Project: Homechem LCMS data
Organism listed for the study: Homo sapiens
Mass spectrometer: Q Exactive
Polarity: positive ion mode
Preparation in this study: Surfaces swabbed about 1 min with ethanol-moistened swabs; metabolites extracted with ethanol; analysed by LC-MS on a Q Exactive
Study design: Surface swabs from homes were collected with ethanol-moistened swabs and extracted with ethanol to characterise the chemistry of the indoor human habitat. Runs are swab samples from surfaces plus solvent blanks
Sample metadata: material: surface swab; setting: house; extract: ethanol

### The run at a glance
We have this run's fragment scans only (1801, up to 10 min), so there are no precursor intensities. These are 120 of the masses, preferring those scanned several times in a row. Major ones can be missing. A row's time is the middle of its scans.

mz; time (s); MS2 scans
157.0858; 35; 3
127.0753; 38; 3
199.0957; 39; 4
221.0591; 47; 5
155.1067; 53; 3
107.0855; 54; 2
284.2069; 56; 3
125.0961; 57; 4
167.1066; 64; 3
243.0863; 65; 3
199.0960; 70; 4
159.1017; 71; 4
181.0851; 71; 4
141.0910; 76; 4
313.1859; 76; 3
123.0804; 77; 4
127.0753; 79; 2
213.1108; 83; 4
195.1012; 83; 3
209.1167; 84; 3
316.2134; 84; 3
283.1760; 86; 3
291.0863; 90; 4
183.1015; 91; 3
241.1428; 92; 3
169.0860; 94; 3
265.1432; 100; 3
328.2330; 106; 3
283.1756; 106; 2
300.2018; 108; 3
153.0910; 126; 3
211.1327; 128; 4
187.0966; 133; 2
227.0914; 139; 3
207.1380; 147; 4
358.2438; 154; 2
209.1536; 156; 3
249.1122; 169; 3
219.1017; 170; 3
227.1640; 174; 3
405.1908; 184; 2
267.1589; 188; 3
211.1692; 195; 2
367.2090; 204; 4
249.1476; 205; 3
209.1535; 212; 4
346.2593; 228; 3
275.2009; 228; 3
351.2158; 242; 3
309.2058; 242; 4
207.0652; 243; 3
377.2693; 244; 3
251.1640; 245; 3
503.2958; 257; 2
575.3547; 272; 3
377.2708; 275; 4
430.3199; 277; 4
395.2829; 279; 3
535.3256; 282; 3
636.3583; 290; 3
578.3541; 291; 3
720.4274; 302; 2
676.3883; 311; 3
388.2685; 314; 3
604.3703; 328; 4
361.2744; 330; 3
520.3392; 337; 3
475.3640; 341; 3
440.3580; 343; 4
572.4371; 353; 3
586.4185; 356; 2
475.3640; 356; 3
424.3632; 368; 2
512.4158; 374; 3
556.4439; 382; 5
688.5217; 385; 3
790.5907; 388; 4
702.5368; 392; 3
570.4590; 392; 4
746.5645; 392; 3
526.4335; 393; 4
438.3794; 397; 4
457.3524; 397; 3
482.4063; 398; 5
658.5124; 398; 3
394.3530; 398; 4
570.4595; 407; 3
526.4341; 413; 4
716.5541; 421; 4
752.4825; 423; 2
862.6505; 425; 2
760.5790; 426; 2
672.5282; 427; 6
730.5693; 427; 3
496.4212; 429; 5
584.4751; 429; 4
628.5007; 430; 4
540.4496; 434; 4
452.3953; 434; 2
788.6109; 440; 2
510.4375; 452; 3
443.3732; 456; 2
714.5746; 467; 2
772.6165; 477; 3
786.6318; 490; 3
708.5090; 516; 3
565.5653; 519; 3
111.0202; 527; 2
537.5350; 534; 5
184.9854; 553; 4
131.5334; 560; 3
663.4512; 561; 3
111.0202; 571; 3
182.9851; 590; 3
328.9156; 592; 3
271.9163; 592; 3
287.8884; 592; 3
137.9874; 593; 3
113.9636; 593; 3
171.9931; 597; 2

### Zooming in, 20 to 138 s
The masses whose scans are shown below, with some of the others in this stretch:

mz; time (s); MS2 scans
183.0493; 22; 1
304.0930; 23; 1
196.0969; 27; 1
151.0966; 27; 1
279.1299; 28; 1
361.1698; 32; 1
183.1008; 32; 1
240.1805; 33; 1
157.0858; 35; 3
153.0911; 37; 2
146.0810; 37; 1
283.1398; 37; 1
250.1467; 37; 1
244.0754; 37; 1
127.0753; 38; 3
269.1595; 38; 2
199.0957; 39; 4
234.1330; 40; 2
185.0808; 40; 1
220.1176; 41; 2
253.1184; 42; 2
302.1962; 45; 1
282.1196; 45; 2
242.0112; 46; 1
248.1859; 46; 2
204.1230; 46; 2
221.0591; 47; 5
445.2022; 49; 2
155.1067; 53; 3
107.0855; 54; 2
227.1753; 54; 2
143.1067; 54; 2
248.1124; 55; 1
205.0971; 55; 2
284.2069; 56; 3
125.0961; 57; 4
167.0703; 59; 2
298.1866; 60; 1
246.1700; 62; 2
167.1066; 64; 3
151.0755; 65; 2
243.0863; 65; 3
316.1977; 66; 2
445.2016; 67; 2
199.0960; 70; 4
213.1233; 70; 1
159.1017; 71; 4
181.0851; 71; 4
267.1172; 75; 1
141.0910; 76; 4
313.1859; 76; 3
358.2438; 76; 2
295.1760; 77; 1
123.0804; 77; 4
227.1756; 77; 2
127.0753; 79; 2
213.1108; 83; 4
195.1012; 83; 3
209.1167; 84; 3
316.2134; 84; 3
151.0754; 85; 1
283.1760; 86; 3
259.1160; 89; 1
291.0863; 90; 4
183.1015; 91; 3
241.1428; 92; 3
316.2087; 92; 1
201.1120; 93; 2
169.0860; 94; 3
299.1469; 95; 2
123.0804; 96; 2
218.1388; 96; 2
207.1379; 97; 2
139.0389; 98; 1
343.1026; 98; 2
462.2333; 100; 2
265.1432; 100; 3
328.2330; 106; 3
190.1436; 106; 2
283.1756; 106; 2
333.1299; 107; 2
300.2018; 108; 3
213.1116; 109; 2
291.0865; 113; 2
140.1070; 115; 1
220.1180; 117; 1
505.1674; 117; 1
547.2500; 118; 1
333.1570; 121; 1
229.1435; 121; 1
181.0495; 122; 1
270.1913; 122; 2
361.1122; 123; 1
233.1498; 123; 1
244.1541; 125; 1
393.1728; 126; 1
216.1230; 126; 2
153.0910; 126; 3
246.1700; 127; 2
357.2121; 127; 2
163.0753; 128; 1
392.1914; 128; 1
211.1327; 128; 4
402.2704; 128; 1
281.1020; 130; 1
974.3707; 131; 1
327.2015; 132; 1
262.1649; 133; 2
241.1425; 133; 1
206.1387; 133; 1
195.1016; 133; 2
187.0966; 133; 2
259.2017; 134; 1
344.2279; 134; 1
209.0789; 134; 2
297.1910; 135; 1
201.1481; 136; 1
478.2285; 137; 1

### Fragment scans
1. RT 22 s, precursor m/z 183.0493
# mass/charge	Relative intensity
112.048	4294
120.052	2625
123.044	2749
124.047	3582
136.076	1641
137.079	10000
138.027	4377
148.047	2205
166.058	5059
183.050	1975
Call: Losses from the precursor: CH3NO to 138.027. Fragments with one fitting formula: 123.044 C7H7O2+.

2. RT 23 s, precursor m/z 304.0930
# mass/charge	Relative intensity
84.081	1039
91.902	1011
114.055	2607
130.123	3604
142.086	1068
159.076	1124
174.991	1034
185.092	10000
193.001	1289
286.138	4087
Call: Fragments with one fitting formula: 142.086 C7H12NO2+, 130.123 C7H16NO+, 114.055 C5H8NO2+, 84.081 C5H10N+.

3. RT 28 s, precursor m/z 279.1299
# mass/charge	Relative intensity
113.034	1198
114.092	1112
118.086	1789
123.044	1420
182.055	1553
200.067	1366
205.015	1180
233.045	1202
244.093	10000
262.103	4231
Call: Losses from the precursor: NH3 to 262.103, H2O + NH3 to 244.093. Fragments with one fitting formula: 123.044 C7H7O2+, 118.086 C5H12NO2+, 114.092 C6H12NO+, 113.034 C4H5N2O2+.

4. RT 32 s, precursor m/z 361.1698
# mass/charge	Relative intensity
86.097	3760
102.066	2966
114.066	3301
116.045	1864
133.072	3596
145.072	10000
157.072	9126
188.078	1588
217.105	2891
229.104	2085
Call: Fragments with one fitting formula: 114.066 C4H8N3O+, 102.066 C3H8N3O+, 86.097 C5H12N+. Possible markers: 86.097 (leucine or isoleucine immonium).

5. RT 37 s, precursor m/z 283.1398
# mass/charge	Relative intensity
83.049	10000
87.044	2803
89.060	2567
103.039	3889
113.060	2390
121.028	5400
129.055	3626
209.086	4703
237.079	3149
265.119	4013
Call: Fragments with one fitting formula: 103.039 C4H7O3+, 89.060 C4H9O2+, 87.044 C4H7O2+, 83.049 C5H7O+. Possible markers: 89.060 (polyethylene glycol unit).

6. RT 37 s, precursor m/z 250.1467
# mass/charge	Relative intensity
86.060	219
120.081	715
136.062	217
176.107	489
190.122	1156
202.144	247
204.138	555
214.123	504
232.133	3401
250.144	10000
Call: Ion formula probably C14H20NO3+. (p = 0.80).
Peak formulas, by exact mass:
- m/z 250.144 C14H20NO3+ (precursor)
- m/z 232.133 C14H18NO2+
- m/z 214.123 C14H16NO+
- m/z 204.138 C13H18NO+
- m/z 190.122 C12H16NO+
- m/z 176.107 C11H14NO+
- m/z 120.081 C8H10N+
- m/z 86.060 C4H8NO+

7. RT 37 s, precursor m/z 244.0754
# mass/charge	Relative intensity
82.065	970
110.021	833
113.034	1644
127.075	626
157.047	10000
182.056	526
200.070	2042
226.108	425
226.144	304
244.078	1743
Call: Fragments with one fitting formula: 127.075 C7H11O2+, 113.034 C4H5N2O2+, 82.065 C5H8N+.

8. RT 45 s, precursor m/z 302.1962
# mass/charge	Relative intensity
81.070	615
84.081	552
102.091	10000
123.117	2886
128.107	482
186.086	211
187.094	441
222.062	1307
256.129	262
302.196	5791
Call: [M+H]+ of C15H27NO5; best candidate, uncertain: CC1(C)CC(OC(=O)CCC(=O)O)CC(C)(C)N1CCO. (p = 0.55).
Peak formulas, by exact mass:
- m/z 302.196 C15H28NO5+ (precursor)
- m/z 128.107 C7H14NO+
- m/z 123.117 C9H15+
- m/z 102.091 C5H12NO+
- m/z 84.081 C5H10N+
- m/z 81.070 C6H9+
Ranked candidates for C15H27NO5 [M+H]+:
- CC1(C)CC(OC(=O)CCC(=O)O)CC(C)(C)N1CCO 0.55
- CC1(C)CC(O)CC(C)(C)N1CCOC(=O)CCC(=O)O 0.07
- CCON1C(C)(C)CC(OC(=O)CCC(=O)O)CC1(C)C 0.03
- none of these 0.35

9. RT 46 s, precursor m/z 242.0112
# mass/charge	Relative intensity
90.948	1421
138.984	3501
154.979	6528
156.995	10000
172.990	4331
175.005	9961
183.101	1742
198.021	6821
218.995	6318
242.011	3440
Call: Likely iron adduct ion: FeC8H12NO4+. (p = 0.91)

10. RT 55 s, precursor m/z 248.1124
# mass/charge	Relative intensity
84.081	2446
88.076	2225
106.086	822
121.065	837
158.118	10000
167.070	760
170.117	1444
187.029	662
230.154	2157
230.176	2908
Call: Ranked ion formulas (unconfirmed): C10H18NO6+ 0.45. Fragments with one fitting formula: 170.117 C9H16NO2+, 158.118 C8H16NO2+, 106.086 C4H12NO2+, 88.076 C4H10NO+, 84.081 C5H10N+. Possible markers: 84.081 (lysine or pipecolate immonium).

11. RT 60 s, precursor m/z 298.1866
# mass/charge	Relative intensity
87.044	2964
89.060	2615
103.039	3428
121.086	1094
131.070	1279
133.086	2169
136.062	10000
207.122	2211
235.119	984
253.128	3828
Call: Likely formula C12H24O7 ([M+NH4]+, ion C12H28NO7+). A better scan would help confirm this. (p = 0.84).
Peak formulas, by exact mass:
- m/z 253.128 C10H21O7+
- m/z 207.122 C9H19O5+
- m/z 133.086 C6H13O3+
- m/z 131.070 C6H11O3+
- m/z 121.086 C5H13O3+
- m/z 103.039 C4H7O3+
- m/z 89.060 C4H9O2+
- m/z 87.044 C4H7O2+
Ranked candidates for C12H24O7 [M+NH4]+:
- CCOC(=O)COCCOCCOCCOCCO 0.39
- none of these 0.61

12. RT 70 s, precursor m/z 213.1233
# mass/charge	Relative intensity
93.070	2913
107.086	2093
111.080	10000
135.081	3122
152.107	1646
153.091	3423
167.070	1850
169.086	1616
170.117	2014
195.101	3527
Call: Ion formula probably C10H17N2O3+. The call may need more than this one scan. (p = 0.82).
Peak formulas, by exact mass:
- m/z 170.117 C9H16NO2+
- m/z 169.086 C9H13O3+
- m/z 167.070 C9H11O3+
- m/z 153.091 C9H13O2+
- m/z 152.107 C9H14NO+
- m/z 135.081 C9H11O+
- m/z 111.080 C7H11O+
- m/z 107.086 C8H11+
- m/z 93.070 C7H9+

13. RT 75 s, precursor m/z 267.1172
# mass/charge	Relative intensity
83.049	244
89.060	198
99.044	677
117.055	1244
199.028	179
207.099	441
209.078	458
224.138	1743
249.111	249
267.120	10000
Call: Fragments with one fitting formula: 117.055 C5H9O3+, 99.044 C5H7O2+, 89.060 C4H9O2+, 83.049 C5H7O+.

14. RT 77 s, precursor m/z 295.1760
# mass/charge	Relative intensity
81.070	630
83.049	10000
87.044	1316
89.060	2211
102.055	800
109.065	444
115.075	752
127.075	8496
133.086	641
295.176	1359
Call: Likely formula C13H26O7 ([M+H]+, ion C13H27O7+). (p = 0.72).
Peak formulas, by exact mass:
- m/z 295.176 C13H27O7+ (precursor)
- m/z 133.086 C6H13O3+
- m/z 127.075 C7H11O2+
- m/z 115.075 C6H11O2+
- m/z 109.065 C7H9O+
- m/z 89.060 C4H9O2+
- m/z 87.044 C4H7O2+
- m/z 83.049 C5H7O+
- m/z 81.070 C6H9+

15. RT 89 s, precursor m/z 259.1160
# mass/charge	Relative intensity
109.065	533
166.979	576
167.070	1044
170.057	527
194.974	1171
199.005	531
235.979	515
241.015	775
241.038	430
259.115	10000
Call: Fragments with one fitting formula: 109.065 C7H9O+.

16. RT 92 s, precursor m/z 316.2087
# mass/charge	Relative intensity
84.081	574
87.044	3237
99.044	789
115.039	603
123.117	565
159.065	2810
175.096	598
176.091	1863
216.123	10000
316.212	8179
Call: Fragments with one fitting formula: 123.117 C9H15+, 115.039 C5H7O3+, 99.044 C5H7O2+, 87.044 C4H7O2+, 84.081 C5H10N+.

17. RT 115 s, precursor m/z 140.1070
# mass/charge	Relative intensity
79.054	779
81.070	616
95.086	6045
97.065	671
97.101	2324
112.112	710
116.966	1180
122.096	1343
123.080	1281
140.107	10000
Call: The ion is C8H14NO+. (p = 1.00).
Peak formulas, by exact mass:
- m/z 140.107 C8H14NO+ (precursor)
- m/z 123.080 C8H11O+
- m/z 122.096 C8H12N+
- m/z 112.112 C7H14N+
- m/z 97.101 C7H13+
- m/z 97.065 C6H9O+
- m/z 95.086 C7H11+
- m/z 81.070 C6H9+
- m/z 79.054 C6H7+

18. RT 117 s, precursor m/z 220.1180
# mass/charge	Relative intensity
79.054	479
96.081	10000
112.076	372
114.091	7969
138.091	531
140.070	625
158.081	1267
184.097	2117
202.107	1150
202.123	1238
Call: Likely formula C9H17NO5 ([M+H]+, ion C9H18NO5+). (p = 0.95).
Peak formulas, by exact mass:
- m/z 202.107 C9H16NO4+
- m/z 184.097 C9H14NO3+
- m/z 158.081 C7H12NO3+
- m/z 140.070 C7H10NO2+
- m/z 138.091 C8H12NO+
- m/z 114.091 C6H12NO+
- m/z 96.081 C6H10N+
- m/z 79.054 C6H7+

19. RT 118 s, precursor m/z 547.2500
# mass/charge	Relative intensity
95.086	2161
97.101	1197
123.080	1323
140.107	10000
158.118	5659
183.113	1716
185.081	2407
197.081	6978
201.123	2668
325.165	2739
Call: Fragments with one fitting formula: 158.118 C8H16NO2+, 140.107 C8H14NO+, 123.080 C8H11O+, 97.101 C7H13+, 95.086 C7H11+.

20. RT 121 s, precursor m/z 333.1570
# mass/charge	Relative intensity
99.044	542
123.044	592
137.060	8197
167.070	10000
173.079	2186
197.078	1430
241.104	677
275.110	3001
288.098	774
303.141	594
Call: Fragments with one fitting formula: 123.044 C7H7O2+, 99.044 C5H7O2+.

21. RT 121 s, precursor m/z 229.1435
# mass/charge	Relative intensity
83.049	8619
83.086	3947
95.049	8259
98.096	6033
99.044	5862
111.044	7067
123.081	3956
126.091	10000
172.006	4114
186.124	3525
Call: Likely formula C12H20O4 ([M+H]+, ion C12H21O4+). (p = 0.92).
Peak formulas, by exact mass:
- m/z 123.081 C8H11O+
- m/z 111.044 C6H7O2+
- m/z 99.044 C5H7O2+
- m/z 95.049 C6H7O+
- m/z 83.086 C6H11+
- m/z 83.049 C5H7O+

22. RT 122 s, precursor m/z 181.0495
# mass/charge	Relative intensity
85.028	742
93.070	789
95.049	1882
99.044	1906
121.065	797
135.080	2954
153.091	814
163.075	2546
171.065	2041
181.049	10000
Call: The ion is C9H9O4+.

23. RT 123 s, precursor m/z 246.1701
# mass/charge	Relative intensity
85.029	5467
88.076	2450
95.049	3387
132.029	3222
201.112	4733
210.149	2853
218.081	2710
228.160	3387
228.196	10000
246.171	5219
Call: Ion formula probably C12H24NO4+. (p = 0.58).
Peak formulas, by exact mass:
- m/z 246.171 C12H24NO4+ (precursor)
- m/z 228.160 C12H22NO3+
- m/z 210.149 C12H20NO2+
- m/z 201.112 C10H17O4+
- m/z 132.029 C4H6NO4+
- m/z 95.049 C6H7O+
- m/z 88.076 C4H10NO+
- m/z 85.029 C4H5O2+

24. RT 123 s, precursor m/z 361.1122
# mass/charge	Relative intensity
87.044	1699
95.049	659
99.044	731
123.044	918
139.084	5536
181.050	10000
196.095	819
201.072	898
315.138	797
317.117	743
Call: Likely formula C15H20O10 ([M+H]+, ion C15H21O10+). (p = 0.80).
Peak formulas, by exact mass:
- m/z 181.050 C9H9O4+
- m/z 123.044 C7H7O2+
- m/z 99.044 C5H7O2+
- m/z 95.049 C6H7O+
- m/z 87.044 C4H7O2+

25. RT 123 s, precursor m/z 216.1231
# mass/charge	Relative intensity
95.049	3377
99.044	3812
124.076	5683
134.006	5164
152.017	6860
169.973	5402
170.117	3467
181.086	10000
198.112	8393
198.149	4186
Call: Ion formula probably C10H18NO4+. (p = 0.74).
Peak formulas, by exact mass:
- m/z 198.112 C10H16NO3+
- m/z 181.086 C10H13O3+
- m/z 170.117 C9H16NO2+
- m/z 124.076 C7H10NO+
- m/z 99.044 C5H7O2+
- m/z 95.049 C6H7O+

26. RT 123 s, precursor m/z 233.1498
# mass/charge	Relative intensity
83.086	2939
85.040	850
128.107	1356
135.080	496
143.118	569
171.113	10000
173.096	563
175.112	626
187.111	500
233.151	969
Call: [M+H]+ of C10H20N2O4; best candidate, uncertain: 2-hydroxyethyl N-(6-formamidohexyl)carbamate, O=CNCCCCCCNC(=O)OCCO. (p = 0.52).
Peak formulas, by exact mass:
- m/z 233.151 C10H21N2O4+ (precursor)
- m/z 171.113 C8H15N2O2+
- m/z 143.118 C7H15N2O+
- m/z 135.080 C9H11O+
- m/z 128.107 C7H14NO+
- m/z 85.040 C3H5N2O+
- m/z 83.086 C6H11+
Ranked candidates for C10H20N2O4 [M+H]+:
- 2-hydroxyethyl N-(6-formamidohexyl)carbamate, O=CNCCCCCCNC(=O)OCCO 0.52
- none of these 0.48

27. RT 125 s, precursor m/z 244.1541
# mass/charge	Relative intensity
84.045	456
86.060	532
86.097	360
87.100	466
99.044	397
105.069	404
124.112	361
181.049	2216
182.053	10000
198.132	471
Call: The ion is C12H22NO4+. Another ion of the same compound would help confirm this. Much of the strong signal is not assigned to this ion.

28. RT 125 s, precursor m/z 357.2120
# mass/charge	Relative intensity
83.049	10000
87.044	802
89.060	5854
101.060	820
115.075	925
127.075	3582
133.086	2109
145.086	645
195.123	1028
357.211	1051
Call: Likely formula C15H32O9 ([M+H]+, ion C15H33O9+). (p = 0.99). Likely class: Organooxygen compounds.
Peak formulas, by exact mass:
- m/z 357.211 C15H33O9+ (precursor)
- m/z 195.123 C8H19O5+
- m/z 145.086 C7H13O3+
- m/z 133.086 C6H13O3+
- m/z 127.075 C7H11O2+
- m/z 115.075 C6H11O2+
- m/z 101.060 C5H9O2+
- m/z 89.060 C4H9O2+
- m/z 87.044 C4H7O2+
- m/z 83.049 C5H7O+

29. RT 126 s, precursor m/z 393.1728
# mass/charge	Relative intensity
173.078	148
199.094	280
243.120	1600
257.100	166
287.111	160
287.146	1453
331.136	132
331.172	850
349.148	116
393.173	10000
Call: Likely formula C15H30O10 ([M+Na]+, ion C15H30NaO10+). (p = 0.98).
Peak formulas, by exact mass:
- m/z 393.173 C15H30NaO10+ (precursor)
- m/z 331.172 C14H28NaO7+
- m/z 331.136 C13H24NaO8+
- m/z 287.146 C12H24NaO6+
- m/z 287.111 C11H20NaO7+
- m/z 257.100 C10H18NaO6+
- m/z 243.120 C10H20NaO5+
- m/z 199.094 C8H16NaO4+
- m/z 173.078 C6H14NaO4+
Ranked candidates for C15H30O10 [M+Na]+:
- O=C(O)OCCOCCOCCOCCOCCOCCOCCO 0.11
- O=C(O)C(O)COCCOCCOCCOCCOCCOCCO (in silico) 0.07
- none of these 0.82

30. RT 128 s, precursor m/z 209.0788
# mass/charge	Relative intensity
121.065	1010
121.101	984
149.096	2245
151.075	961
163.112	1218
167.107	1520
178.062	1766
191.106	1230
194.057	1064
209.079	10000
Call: Fragments with one fitting formula: 121.065 C8H9O+.

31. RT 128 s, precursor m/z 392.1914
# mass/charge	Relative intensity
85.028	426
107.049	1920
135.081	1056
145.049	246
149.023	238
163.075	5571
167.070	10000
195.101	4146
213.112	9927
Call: Tentatively Dihydrosyringin, COc1cc(CCCO)cc(OC)c1OC1OC(CO)C(O)C(O)C1O or a related isomer (C17H26O9, [M+NH4]+). (p = 0.61).
Peak formulas, by exact mass:
- m/z 213.112 C11H17O4+
- m/z 195.101 C11H15O3+
- m/z 167.070 C9H11O3+
- m/z 163.075 C10H11O2+
- m/z 135.081 C9H11O+
- m/z 107.049 C7H7O+
- m/z 85.028 C4H5O2+

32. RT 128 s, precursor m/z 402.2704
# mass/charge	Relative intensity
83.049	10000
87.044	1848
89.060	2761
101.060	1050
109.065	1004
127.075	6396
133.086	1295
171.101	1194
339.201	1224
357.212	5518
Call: Losses from the precursor: C2H7N to 357.212. Fragments with one fitting formula: 133.086 C6H13O3+, 127.075 C7H11O2+, 109.065 C7H9O+, 101.060 C5H9O2+, 89.060 C4H9O2+, 87.044 C4H7O2+, 83.049 C5H7O+. Possible markers: 89.060 (polyethylene glycol unit).

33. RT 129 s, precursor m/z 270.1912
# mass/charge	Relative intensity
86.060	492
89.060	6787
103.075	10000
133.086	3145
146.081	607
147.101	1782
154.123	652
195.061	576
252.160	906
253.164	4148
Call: C11H24O6, seen as [M+NH4]+; assigned to 2,5,8,11,14-Pentaoxahexadecan-16-ol, COCCOCCOCCOCCOCCO. (p = 0.93).
Peak formulas, by exact mass:
- m/z 253.164 C11H25O6+
- m/z 154.123 C9H16NO+
- m/z 147.101 C7H15O3+ from *CCOCCOCCOC
- m/z 133.086 C6H13O3+
- m/z 103.075 C5H11O2+ from *CCOCCOC
- m/z 89.060 C4H9O2+
Ranked candidates for C11H24O6 [M+NH4]+:
- 2,5,8,11,14-Pentaoxahexadecan-16-ol, COCCOCCOCCOCCOCCO 0.93
- none of these 0.07

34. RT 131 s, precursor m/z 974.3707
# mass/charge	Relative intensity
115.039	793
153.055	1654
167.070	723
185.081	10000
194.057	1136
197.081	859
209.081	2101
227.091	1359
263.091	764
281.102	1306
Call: Ion formula probably C40H64NO26+. (p = 0.67).
Peak formulas, by exact mass:
- m/z 281.102 C14H17O6+
- m/z 263.091 C14H15O5+
- m/z 227.091 C11H15O5+
- m/z 209.081 C11H13O4+
- m/z 197.081 C10H13O4+
- m/z 194.057 C10H10O4+•
- m/z 185.081 C9H13O4+
- m/z 167.070 C9H11O3+
- m/z 153.055 C8H9O3+
- m/z 115.039 C5H7O3+

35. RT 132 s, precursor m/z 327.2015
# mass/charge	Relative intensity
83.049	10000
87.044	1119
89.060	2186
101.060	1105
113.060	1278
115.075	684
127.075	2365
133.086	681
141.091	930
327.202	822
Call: The ion is C14H31O8+. (p = 1.00).
Peak formulas, by exact mass:
- m/z 327.202 C14H31O8+ (precursor)
- m/z 141.091 C8H13O2+
- m/z 133.086 C6H13O3+
- m/z 127.075 C7H11O2+
- m/z 115.075 C6H11O2+
- m/z 113.060 C6H9O2+
- m/z 101.060 C5H9O2+
- m/z 89.060 C4H9O2+
- m/z 87.044 C4H7O2+
- m/z 83.049 C5H7O+

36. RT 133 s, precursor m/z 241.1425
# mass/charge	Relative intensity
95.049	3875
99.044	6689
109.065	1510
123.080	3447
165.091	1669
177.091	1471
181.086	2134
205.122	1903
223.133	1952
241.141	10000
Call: Losses from the precursor: H2O to 223.133, 2 H2O to 205.122. Fragments with one fitting formula: 165.091 C10H13O2+, 123.080 C8H11O+, 109.065 C7H9O+, 99.044 C5H7O2+, 95.049 C6H7O+.

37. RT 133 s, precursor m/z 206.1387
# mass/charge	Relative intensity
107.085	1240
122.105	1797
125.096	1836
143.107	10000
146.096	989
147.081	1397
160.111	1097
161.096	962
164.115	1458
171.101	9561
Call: Likely formula C9H16O4 ([M+NH4]+, ion C9H20NO4+). (p = 0.95).
Peak formulas, by exact mass:
- m/z 171.101 C9H15O3+
- m/z 143.107 C8H15O2+
- m/z 125.096 C8H13O+
- m/z 107.085 C8H11+

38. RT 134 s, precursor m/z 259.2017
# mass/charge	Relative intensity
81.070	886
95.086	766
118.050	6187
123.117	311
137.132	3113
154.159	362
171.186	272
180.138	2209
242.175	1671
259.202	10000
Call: C13H27N2O3+ fits the precursor's mass; [M+H]+ of C13H26N2O3. Structure not assigned.
Peak formulas, by exact mass:
- m/z 259.202 C13H27N2O3+ (precursor)
- m/z 242.175 C13H24NO3+
- m/z 180.138 C11H18NO+
- m/z 171.186 C10H23N2+
- m/z 154.159 C10H20N+
- m/z 137.132 C10H17+
- m/z 123.117 C9H15+
- m/z 118.050 C4H8NO3+
- m/z 95.086 C7H11+
- m/z 81.070 C6H9+

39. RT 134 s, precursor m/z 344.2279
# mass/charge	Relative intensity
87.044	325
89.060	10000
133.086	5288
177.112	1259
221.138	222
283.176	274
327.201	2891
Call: C14H30O8, seen as [M+NH4]+; assigned to heptaethylene glycol, OCCOCCOCCOCCOCCOCCOCCO. (p = 0.96). Likely class: Organooxygen compounds.
Peak formulas, by exact mass:
- m/z 327.201 C14H31O8+
- m/z 177.112 C8H17O4+ from *CCOCCOCCOCCO
- m/z 133.086 C6H13O3+ from *CCOCCOCCO
- m/z 89.060 C4H9O2+ from *CCOCCO
Ranked candidates for C14H30O8 [M+NH4]+:
- heptaethylene glycol, OCCOCCOCCOCCOCCOCCOCCO 0.96
- none of these 0.04

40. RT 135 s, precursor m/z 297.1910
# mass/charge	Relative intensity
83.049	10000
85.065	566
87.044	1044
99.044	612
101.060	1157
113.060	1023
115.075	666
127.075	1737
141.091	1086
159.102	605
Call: Ion formula probably C13H29O7+. (p = 0.59).
Peak formulas, by exact mass:
- m/z 159.102 C8H15O3+
- m/z 141.091 C8H13O2+
- m/z 127.075 C7H11O2+
- m/z 115.075 C6H11O2+
- m/z 113.060 C6H9O2+
- m/z 101.060 C5H9O2+
- m/z 99.044 C5H7O2+
- m/z 87.044 C4H7O2+
- m/z 85.065 C5H9O+
- m/z 83.049 C5H7O+

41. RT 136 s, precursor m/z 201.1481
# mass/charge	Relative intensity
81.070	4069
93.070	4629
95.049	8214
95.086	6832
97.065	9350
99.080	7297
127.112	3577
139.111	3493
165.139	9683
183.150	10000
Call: Likely formula C11H20O3 ([M+H]+, ion C11H21O3+). (p = 0.95).
Peak formulas, by exact mass:
- m/z 139.111 C9H15O+
- m/z 127.112 C8H15O+
- m/z 99.080 C6H11O+
- m/z 97.065 C6H9O+
- m/z 95.086 C7H11+
- m/z 95.049 C6H7O+
- m/z 93.070 C7H9+
- m/z 81.070 C6H9+

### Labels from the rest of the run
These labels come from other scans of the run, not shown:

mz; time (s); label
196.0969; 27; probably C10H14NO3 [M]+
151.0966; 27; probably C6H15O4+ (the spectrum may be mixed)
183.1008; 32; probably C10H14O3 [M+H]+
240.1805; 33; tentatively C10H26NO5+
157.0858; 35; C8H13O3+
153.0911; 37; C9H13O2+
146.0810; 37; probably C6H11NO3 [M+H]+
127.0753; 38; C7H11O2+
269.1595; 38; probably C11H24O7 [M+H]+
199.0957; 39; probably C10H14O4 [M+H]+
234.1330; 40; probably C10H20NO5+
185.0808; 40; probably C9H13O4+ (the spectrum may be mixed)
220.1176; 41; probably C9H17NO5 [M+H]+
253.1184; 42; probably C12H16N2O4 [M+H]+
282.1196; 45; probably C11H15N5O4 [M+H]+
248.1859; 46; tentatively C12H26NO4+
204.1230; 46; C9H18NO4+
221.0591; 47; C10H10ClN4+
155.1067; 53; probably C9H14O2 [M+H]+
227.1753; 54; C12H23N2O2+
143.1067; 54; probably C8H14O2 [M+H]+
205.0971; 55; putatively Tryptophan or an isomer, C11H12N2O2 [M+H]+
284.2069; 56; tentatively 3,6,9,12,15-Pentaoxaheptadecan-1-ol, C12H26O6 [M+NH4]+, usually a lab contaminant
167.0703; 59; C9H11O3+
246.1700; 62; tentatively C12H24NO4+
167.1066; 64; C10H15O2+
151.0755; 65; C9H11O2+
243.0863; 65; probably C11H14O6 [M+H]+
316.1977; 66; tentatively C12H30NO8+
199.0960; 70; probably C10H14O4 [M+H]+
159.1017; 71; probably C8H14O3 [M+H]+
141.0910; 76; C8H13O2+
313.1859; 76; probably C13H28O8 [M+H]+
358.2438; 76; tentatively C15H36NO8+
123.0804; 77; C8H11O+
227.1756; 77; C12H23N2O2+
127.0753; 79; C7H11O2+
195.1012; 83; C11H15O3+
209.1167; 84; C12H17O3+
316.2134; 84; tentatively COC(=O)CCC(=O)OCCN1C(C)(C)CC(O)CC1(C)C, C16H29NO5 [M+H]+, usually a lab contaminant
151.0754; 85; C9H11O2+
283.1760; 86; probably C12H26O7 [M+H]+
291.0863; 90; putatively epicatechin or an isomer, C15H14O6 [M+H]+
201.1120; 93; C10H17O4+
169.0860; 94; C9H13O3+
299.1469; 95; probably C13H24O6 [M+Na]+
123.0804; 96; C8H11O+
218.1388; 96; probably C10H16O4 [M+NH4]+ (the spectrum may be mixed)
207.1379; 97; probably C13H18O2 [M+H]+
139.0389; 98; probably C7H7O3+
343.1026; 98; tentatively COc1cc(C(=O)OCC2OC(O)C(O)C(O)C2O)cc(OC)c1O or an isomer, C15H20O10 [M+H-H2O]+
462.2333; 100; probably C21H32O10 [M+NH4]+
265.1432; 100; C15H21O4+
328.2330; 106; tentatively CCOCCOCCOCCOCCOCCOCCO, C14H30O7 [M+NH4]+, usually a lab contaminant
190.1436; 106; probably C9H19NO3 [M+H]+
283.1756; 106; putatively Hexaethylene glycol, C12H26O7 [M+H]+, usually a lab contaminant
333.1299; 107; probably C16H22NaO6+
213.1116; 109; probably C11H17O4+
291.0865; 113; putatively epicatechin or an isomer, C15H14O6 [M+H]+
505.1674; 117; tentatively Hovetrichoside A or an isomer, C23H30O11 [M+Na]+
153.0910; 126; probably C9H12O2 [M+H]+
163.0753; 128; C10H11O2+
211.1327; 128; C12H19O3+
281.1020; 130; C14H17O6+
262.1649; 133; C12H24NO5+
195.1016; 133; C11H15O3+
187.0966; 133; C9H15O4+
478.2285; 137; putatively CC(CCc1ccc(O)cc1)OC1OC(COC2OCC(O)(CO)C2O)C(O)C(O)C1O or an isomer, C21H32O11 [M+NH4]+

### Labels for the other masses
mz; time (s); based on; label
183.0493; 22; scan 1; unknown
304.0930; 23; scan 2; unknown
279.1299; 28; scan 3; unknown
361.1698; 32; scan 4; unknown
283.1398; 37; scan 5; unknown
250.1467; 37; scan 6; tentatively C14H20NO3+
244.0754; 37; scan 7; unknown
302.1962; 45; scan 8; tentatively CC1(C)CC(OC(=O)CCC(=O)O)CC(C)(C)N1CCO, C15H27NO5 [M+H]+, usually a lab contaminant
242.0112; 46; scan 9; probably an iron adduct ion
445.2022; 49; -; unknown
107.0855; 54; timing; probably [M+H-2H2O]+ of the molecule that gives 143.1067 (C8H14O2)
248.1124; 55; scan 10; unknown
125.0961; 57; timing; probably [M+H-H2O]+ of the molecule that gives 143.1067 (C8H14O2)
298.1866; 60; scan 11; probably C12H24O7 [M+NH4]+
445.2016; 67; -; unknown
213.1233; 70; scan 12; tentatively C10H17N2O3+
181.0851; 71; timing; probably [M+H-H2O]+ of the molecule that gives 199.0960 (C10H14O4)
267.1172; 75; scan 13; unknown
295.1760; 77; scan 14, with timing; probably [M+H-H2O]+ of the molecule that gives 313.1859 (C13H28O8)
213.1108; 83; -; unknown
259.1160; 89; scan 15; unknown
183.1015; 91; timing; probably [M+H-H2O]+ of the molecule that gives 218.1388 (C10H16O4)
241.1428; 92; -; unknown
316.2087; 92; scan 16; unknown
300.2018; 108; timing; probably [M+NH4]+ of the molecule that gives 283.1756 (putatively Hexaethylene glycol), usually a lab contaminant
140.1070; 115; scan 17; C8H14NO+
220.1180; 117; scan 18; probably C9H17NO5 [M+H]+
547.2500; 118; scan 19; unknown
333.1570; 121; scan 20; unknown
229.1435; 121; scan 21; probably C12H20O4 [M+H]+
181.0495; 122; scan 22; probably C9H9O4+
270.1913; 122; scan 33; 2,5,8,11,14-Pentaoxahexadecan-16-ol, C11H24O6 [M+NH4]+, usually a lab contaminant
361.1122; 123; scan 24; probably C15H20O10 [M+H]+
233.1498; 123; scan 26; tentatively 2-hydroxyethyl N-(6-formamidohexyl)carbamate, C10H20N2O4 [M+H]+
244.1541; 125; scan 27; probably C12H22NO4+ (the spectrum may be mixed)
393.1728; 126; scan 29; probably C15H30O10 [M+Na]+
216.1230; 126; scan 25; tentatively C10H18NO4+
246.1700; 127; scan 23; tentatively C12H24NO4+
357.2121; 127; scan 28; probably C15H32O9 [M+H]+
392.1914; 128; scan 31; tentatively Dihydrosyringin or an isomer, C17H26O9 [M+NH4]+
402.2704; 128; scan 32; unknown
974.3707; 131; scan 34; tentatively C40H64NO26+
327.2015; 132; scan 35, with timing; probably [M+H]+ of the molecule that gives 344.2279 (heptaethylene glycol), usually a lab contaminant
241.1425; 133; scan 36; unknown
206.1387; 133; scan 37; probably C9H16O4 [M+NH4]+
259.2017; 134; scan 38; probably C13H26N2O3 [M+H]+
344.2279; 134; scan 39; heptaethylene glycol, C14H30O8 [M+NH4]+, usually a lab contaminant
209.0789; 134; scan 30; unknown
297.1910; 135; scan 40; tentatively C13H29O7+, in a PEG-type series, so probably a contaminant
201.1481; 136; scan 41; probably C11H20O3 [M+H]+

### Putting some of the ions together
- At 54 s, 3 masses probably come from one molecule, C8H14O2: 143.1067 [M+H]+, 125.0961 [M+H-H2O]+ and 107.0855 [M+H-2H2O]+.
- At 70 s, 2 masses probably come from one molecule, C10H14O4: 199.0960 [M+H]+ and 181.0851 [M+H-H2O]+.
- At 76 s, 2 masses probably come from one molecule, C13H28O8: 313.1859 [M+H]+ and 295.1760 [M+H-H2O]+.
- At 96 s, 2 masses probably come from one molecule, C10H16O4: 218.1388 [M+NH4]+ and 183.1015 [M+H-H2O]+.
- At 106 s, 2 masses probably come from one molecule, putatively Hexaethylene glycol (C12H26O7), usually a lab contaminant: 283.1756 [M+H]+ and 300.2018 [M+NH4]+.
- At 134 s, 2 masses probably come from one molecule, heptaethylene glycol (C14H30O8), usually a lab contaminant: 344.2279 [M+NH4]+ and 327.2015 [M+H]+.